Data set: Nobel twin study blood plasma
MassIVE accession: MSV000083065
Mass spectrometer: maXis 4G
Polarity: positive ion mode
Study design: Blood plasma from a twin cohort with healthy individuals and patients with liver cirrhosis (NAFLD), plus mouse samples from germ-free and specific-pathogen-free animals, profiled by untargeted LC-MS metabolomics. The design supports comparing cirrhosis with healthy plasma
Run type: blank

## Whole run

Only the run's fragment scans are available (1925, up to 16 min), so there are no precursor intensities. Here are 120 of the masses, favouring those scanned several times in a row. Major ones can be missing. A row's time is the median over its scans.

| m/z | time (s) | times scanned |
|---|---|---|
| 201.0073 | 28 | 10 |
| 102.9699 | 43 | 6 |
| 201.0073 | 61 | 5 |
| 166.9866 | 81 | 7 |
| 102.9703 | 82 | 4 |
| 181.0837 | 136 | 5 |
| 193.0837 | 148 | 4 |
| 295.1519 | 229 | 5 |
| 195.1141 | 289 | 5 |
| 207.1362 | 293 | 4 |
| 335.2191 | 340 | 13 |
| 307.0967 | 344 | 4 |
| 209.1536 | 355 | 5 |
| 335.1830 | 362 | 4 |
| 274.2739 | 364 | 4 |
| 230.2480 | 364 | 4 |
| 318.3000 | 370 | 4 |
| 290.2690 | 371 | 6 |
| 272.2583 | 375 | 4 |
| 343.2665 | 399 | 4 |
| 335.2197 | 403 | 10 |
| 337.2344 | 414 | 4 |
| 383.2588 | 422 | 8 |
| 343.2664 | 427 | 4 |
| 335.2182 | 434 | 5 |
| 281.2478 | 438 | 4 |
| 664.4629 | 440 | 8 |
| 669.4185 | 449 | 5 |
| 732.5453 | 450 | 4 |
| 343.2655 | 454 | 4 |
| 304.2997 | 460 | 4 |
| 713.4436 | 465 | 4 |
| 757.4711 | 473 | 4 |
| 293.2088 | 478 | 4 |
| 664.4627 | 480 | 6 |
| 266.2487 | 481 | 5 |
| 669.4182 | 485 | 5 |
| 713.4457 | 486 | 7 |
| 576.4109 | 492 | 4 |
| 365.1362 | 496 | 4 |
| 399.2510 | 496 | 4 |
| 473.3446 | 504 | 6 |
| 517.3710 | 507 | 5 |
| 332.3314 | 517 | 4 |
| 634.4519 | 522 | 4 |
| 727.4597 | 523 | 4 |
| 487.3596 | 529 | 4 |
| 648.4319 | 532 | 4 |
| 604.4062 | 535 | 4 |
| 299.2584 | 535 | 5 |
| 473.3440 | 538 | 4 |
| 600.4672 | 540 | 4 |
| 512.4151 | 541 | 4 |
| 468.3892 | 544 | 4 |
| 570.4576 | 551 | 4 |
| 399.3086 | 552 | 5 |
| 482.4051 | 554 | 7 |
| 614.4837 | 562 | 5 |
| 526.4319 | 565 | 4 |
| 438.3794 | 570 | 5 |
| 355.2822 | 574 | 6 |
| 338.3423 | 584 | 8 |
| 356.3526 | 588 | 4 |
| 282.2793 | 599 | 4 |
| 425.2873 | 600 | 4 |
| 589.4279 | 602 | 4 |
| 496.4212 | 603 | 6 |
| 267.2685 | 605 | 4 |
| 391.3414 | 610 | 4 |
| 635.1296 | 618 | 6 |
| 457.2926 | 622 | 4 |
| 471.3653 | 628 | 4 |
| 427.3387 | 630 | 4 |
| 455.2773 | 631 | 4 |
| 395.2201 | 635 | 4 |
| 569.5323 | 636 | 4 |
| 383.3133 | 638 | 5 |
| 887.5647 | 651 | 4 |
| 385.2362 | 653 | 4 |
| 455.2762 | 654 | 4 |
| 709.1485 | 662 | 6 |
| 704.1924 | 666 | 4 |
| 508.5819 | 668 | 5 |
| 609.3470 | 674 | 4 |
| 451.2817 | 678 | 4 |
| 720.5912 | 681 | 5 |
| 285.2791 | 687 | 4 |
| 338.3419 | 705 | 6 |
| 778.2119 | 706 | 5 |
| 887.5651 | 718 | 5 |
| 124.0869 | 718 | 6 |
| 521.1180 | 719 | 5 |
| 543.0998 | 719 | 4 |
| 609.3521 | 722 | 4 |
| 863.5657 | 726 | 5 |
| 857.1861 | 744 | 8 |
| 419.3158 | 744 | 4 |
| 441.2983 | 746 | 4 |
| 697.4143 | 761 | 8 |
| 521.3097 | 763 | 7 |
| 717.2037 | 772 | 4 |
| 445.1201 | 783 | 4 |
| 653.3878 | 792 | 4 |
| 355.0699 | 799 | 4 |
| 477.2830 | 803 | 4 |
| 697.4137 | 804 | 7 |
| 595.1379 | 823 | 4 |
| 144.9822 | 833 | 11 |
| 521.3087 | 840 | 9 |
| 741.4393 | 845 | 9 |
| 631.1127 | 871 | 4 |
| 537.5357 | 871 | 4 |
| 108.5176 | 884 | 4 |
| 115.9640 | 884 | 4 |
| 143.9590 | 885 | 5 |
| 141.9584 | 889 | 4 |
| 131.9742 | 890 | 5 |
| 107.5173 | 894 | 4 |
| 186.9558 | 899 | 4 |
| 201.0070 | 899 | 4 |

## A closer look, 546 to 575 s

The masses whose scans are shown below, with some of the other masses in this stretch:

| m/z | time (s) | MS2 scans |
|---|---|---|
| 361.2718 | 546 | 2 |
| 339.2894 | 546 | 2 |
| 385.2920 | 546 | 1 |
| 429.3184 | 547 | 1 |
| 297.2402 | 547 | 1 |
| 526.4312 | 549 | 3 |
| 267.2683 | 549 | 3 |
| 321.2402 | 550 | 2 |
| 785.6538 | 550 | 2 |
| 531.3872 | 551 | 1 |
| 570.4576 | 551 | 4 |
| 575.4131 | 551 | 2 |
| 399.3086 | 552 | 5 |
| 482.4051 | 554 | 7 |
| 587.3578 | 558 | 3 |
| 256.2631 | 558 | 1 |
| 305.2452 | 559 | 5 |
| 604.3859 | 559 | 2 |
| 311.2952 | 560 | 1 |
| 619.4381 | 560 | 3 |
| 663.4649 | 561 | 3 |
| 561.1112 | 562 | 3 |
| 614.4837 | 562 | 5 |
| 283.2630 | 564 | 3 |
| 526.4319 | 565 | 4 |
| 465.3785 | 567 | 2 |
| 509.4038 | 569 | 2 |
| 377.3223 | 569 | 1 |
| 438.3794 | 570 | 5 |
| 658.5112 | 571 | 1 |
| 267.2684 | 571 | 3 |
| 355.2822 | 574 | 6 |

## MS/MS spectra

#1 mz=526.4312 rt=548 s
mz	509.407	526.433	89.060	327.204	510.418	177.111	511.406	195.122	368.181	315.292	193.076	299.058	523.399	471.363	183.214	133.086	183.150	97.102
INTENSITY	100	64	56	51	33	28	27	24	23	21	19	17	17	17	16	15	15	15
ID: Tentative composition C27H60NO8+. This spectrum alone may not be enough to confirm it.

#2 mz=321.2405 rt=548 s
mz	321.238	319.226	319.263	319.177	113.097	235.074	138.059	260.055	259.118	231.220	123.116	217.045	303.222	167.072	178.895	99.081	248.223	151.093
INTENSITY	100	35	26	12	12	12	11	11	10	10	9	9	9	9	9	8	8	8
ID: Small ions: 113.097 C7H13O+, 99.081 C6H11O+.

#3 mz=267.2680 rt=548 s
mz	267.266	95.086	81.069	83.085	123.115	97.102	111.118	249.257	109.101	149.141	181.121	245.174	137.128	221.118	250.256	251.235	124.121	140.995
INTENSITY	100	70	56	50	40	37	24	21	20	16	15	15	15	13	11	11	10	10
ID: Losses from the precursor: H2O to 249.257. Candidate ion formulas, none certain: C18H35O+ 0.89. Under C18H35O+: fragments: 249.257 C18H33+, 109.101 C8H13+, 95.086 C7H11+, 83.085 C6H11+, 81.069 C6H9+.

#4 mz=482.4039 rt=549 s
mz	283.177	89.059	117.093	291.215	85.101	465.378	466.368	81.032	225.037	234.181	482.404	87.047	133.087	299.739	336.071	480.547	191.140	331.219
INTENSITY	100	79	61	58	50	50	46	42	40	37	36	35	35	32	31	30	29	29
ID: Tentative composition C25H56NO7+. This spectrum alone may not be enough to confirm it. Some main peaks are unassigned, so the spectrum may be mixed.

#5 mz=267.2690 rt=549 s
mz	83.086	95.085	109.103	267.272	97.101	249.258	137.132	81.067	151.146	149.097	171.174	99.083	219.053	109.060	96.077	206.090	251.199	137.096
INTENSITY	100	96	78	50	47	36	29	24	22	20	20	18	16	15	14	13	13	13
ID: Losses from the precursor: H2O to 249.258. Small ions: 137.132 C10H17+, 97.101 C7H13+, 95.085 C7H11+, 83.086 C6H11+.

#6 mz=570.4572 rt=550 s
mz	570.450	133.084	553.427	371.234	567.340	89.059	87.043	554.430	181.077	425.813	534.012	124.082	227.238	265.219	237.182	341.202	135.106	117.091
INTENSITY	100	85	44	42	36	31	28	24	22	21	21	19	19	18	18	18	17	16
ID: Small ions: 117.091 C6H13O2+, 87.043 C4H7O2+.

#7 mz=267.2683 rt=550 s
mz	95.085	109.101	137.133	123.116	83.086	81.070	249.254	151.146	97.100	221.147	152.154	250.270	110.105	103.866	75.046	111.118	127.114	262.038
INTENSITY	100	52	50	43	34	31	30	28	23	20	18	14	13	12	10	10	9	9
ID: Ion formula C18H35O+; adduct and structure open. Estimated probability 1.00.
Peak assignments:
  137.133 C10H17+ (C8H18O lost)
  109.101 C8H13+ (C10H22O lost)
  95.085 C7H11+ (C11H24O lost)
  83.086 C6H11+ (C12H24O lost)
  81.070 C6H9+ (C12H26O lost)

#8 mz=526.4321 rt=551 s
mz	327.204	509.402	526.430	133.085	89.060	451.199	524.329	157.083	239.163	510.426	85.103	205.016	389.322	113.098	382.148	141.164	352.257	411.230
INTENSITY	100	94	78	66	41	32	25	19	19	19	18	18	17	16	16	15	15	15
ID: Tentative composition C27H60NO8+. This spectrum alone may not be enough to confirm it.

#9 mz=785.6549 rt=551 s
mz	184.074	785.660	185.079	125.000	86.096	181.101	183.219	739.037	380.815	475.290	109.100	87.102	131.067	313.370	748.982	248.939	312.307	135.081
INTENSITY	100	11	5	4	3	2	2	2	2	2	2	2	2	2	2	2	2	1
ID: SM 40:2;O2, C45H89N2O6P, [M+H]+; sphingomyelin by its class-specific fragments. Sum composition; the individual chains are not resolved.
Peak assignments:
  785.660 C45H90N2O6P+ (precursor)
  184.074 C5H15NO4P+

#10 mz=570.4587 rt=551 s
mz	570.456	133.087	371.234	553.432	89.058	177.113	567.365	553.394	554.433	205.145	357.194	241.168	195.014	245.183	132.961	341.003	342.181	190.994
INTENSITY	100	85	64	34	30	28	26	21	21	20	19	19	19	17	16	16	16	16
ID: Tentative composition C29H64NO9+.

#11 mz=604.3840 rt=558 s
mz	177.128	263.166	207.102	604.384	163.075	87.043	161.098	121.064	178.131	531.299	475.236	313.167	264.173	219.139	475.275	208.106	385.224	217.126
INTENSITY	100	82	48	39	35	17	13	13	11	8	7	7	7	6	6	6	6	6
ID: Ion formula C34H54NO8+; adduct and structure open. Estimated probability 0.98. Class: Benzene and substituted derivatives.
Peak assignments:
  604.384 C34H54NO8+ (precursor)
  263.166 C19H21N+•
  219.139 C14H19O2+
  207.102 C12H15O3+
  177.128 C12H17O+
  163.075 C10H11O2+
  121.064 C8H9O+

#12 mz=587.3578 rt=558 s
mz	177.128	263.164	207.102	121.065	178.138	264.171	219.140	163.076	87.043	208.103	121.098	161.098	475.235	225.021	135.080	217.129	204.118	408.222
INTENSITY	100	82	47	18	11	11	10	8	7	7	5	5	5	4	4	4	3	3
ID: Level 3: C34H50O8 | [M+H]+ | Cc1cc(CCC(=O)OCCOCCOCCOC(=O)CCc2cc(C)c(O)c(C(C)(C)C)c2)cc(C(C)(C)C)c1O or isomer.
Peak assignments:
  263.164 C16H23O3+
  207.102 C12H15O3+
  177.128 C12H17O+
  163.076 C10H11O2+
  121.065 C8H9O+
  87.043 C4H7O2+

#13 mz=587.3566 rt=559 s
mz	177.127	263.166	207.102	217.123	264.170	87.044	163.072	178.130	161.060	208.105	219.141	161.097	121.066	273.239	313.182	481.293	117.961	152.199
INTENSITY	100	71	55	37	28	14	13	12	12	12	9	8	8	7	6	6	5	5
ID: Likely Cc1cc(CCC(=O)OCCOCCOCCOC(=O)CCc2cc(C)c(O)c(C(C)(C)C)c2)cc(C(C)(C)C)c1O (C34H50O8, [M+H]+). Estimated probability 0.86. Class: Benzene and substituted derivatives. This scan alone may not settle the call.
Peak assignments:
  481.293 C30H41O5+ (C4H10O3 lost)
  217.123 C14H17O2+
  207.102 C12H15O3+
  177.127 C12H17O+ (piece *Cc1cc(C)c(O)c(C(C)(C)C)c1)
  161.060 C10H9O2+
  121.066 C8H9O+
  87.044 C4H7O2+
Structure candidates for C34H50O8 [M+H]+, most likely first:
  0.86 Cc1cc(CCC(=O)OCCOCCOCCOC(=O)CCc2cc(C)c(O)c(C(C)(C)C)c2)cc(C(C)(C)C)c1O
  0.14 something else

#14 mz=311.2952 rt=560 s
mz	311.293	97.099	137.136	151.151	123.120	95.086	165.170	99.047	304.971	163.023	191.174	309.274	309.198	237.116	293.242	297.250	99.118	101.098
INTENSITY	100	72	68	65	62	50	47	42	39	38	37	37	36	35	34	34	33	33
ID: Small ions: 95.086 C7H11+.

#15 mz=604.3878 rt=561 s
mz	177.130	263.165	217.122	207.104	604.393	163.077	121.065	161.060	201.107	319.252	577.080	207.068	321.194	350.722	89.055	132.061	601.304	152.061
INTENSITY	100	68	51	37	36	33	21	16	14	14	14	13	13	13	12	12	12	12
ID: Elutes with scan 13, and the two masses fit one molecule, C34H50O8, as [M+H]+ there and [M+NH4]+ here. The ion is then C34H54NO8+.
Peak assignments:
  321.194 C18H27NO4+•
  319.252 C20H33NO2+•
  263.165 C16H23O3+
  217.122 C14H17O2+
  207.104 C15H13N+•
  207.068 C14H9NO+•
  161.060 C10H9O2+
  152.061 C12H8+•
  121.065 C8H9O+

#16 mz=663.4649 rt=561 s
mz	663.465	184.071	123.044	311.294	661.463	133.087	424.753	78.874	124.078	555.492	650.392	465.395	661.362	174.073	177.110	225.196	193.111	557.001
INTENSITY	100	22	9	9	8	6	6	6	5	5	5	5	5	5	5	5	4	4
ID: Small ions: 123.044 C7H7O2+.

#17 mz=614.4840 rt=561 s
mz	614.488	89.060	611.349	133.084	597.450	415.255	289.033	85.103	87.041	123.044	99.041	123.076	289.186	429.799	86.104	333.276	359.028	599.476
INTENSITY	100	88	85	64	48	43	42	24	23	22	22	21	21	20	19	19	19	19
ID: Small ions: 123.044 C7H7O2+, 89.060 C4H9O2+. Often a marker: 89.060 (polyethylene glycol unit); isomers are possible.

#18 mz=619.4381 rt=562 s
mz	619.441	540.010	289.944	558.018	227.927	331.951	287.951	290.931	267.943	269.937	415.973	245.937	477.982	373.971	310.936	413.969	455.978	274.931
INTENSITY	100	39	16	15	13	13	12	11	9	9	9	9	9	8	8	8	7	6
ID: Tentative composition C31H64NaO10+. This ion alone may not settle the call. Some main peaks are unassigned, so the spectrum may be mixed.

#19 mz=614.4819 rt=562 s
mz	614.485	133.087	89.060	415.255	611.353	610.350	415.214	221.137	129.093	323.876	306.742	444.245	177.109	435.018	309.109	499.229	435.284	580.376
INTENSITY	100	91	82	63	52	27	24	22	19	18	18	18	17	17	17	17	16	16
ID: Tentative composition C31H68NO10+. This scan alone may not settle the call.

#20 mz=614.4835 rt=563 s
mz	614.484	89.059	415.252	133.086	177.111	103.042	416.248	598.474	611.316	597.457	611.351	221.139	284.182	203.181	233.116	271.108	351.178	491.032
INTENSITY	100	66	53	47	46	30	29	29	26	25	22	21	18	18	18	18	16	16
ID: Tentative composition C31H68NO10+.

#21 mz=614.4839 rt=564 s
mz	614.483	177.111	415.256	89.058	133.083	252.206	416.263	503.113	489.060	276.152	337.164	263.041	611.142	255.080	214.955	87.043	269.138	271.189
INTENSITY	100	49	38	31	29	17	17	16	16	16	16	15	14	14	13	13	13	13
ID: Ion C31H68NO10+, likely [M+NH4]+ of C31H64O10; structure open.

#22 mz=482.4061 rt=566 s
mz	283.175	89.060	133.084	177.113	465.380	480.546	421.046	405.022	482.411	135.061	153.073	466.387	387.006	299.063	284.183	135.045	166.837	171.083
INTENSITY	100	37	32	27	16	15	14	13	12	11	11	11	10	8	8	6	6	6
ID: Tentative composition C25H56NO7+. This spectrum alone may not be enough to confirm it. Estimated probability 0.62.
Peak assignments:
  465.380 C25H53O7+ (NH3 lost)
  283.175 C12H27O7+ (C13H29N lost)
  135.045 C8H7O2+
Structure candidates for C25H52O7 [M+NH4]+, most likely first:
  0.14 CCCCCCCCCCCCCOCCOCCOCCOCCOCCOCCO
  0.05 CCCCCCCCCCCC(C)OCCOCCOCCOCCOCCOCCO (in silico)
  0.81 something else

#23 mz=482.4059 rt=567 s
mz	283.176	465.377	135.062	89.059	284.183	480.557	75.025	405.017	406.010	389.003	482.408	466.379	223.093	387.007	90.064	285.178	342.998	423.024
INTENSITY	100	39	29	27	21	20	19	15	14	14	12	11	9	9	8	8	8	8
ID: Tentative composition C25H56NO7+. This spectrum alone may not be enough to confirm it. Estimated probability 0.78.
Peak assignments:
  482.408 C25H56NO7+ (precursor)
  465.377 C25H53O7+ (NH3 lost)
  283.176 C12H27O7+ (C13H29N lost)
Structure candidates for C25H52O7 [M+NH4]+, most likely first:
  0.18 CCCCCCCCCCCCCOCCOCCOCCOCCOCCOCCO
  0.07 CCCCCCCCCCCC(C)OCCOCCOCCOCCOCCOCCO (in silico)
  0.75 something else

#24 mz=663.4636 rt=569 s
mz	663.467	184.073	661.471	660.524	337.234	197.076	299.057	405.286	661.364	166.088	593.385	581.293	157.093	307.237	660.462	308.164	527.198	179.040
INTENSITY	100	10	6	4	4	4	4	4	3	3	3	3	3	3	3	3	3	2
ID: Unknown.

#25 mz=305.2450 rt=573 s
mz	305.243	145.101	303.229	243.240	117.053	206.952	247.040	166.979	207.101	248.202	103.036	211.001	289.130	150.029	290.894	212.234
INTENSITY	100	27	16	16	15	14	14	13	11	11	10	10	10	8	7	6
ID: Ion formula C18H34NaO2+; adduct and structure open. This ion alone may not settle the call.

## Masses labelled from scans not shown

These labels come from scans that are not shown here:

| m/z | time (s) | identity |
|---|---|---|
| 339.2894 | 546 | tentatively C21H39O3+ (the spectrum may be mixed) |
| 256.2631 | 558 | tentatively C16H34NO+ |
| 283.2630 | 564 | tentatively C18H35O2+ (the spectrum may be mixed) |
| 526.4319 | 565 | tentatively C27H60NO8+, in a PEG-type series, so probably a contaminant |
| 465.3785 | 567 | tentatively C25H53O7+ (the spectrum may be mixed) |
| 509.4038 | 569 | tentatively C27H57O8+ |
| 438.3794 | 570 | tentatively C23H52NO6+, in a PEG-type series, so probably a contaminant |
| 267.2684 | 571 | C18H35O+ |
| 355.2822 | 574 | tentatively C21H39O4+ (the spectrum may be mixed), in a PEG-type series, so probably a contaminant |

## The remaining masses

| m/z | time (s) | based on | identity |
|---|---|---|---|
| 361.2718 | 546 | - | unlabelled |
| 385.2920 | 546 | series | likely an ethoxylated polymer, one of a series with steps of C2H4O |
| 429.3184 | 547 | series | likely an ethoxylated polymer, one of a series with steps of C2H4O |
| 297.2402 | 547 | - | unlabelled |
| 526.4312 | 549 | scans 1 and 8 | tentatively C27H60NO8+, in a PEG-type series, so probably a contaminant |
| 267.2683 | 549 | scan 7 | C18H35O+ |
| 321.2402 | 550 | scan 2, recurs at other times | unlabelled (perhaps background, or a peak's tail) |
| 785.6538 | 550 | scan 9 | SM 40:2;O2, C45H89N2O6P [M+H]+ |
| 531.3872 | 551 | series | likely an ethoxylated polymer, one of a series with steps of C2H4O |
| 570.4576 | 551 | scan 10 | tentatively C29H64NO9+, in a PEG-type series, so probably a contaminant |
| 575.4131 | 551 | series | likely an ethoxylated polymer, one of a series with steps of C2H4O |
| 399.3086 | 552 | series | likely an ethoxylated polymer, one of a series with steps of C2H4O |
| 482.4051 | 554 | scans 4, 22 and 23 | tentatively C25H56NO7+ (the spectrum may be mixed), in a PEG-type series, so probably a contaminant |
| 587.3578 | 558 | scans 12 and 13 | likely Cc1cc(CCC(=O)OCCOCCOCCOC(=O)CCc2cc(C)c(O)c(C(C)(C)C)c2)cc(C(C)(C)C)c1O, C34H50O8 [M+H]+, usually a lab contaminant |
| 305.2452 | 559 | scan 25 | probably C18H34NaO2+ |
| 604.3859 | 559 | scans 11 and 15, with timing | probably [M+NH4]+ of the molecule that gives 587.3578 (C34H50O8), usually a lab contaminant |
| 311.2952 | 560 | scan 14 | unlabelled |
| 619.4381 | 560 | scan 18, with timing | probably [M+Na]+ of the molecule that gives 614.4837 (C31H64O10), in a PEG-type series, so probably a contaminant |
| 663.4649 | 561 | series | likely an ethoxylated polymer, one of a series with steps of C2H4O |
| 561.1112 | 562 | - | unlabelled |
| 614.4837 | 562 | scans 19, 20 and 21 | probably C31H64O10 [M+NH4]+, in a PEG-type series, so probably a contaminant |
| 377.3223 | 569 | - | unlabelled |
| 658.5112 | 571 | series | likely an ethoxylated polymer, one of a series with steps of C2H4O |

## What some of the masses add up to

- At 558 s, 2 masses probably come from one molecule, likely Cc1cc(CCC(=O)OCCOCCOCCOC(=O)CCc2cc(C)c(O)c(C(C)(C)C)c2)cc(C(C)(C)C)c1O (C34H50O8), usually a lab contaminant: 587.3578 [M+H]+ and 604.3859 [M+NH4]+.
- At 562 s, 2 masses probably come from one molecule, C31H64O10, in a PEG-type series, so probably a contaminant: 614.4837 [M+NH4]+ and 619.4381 [M+Na]+.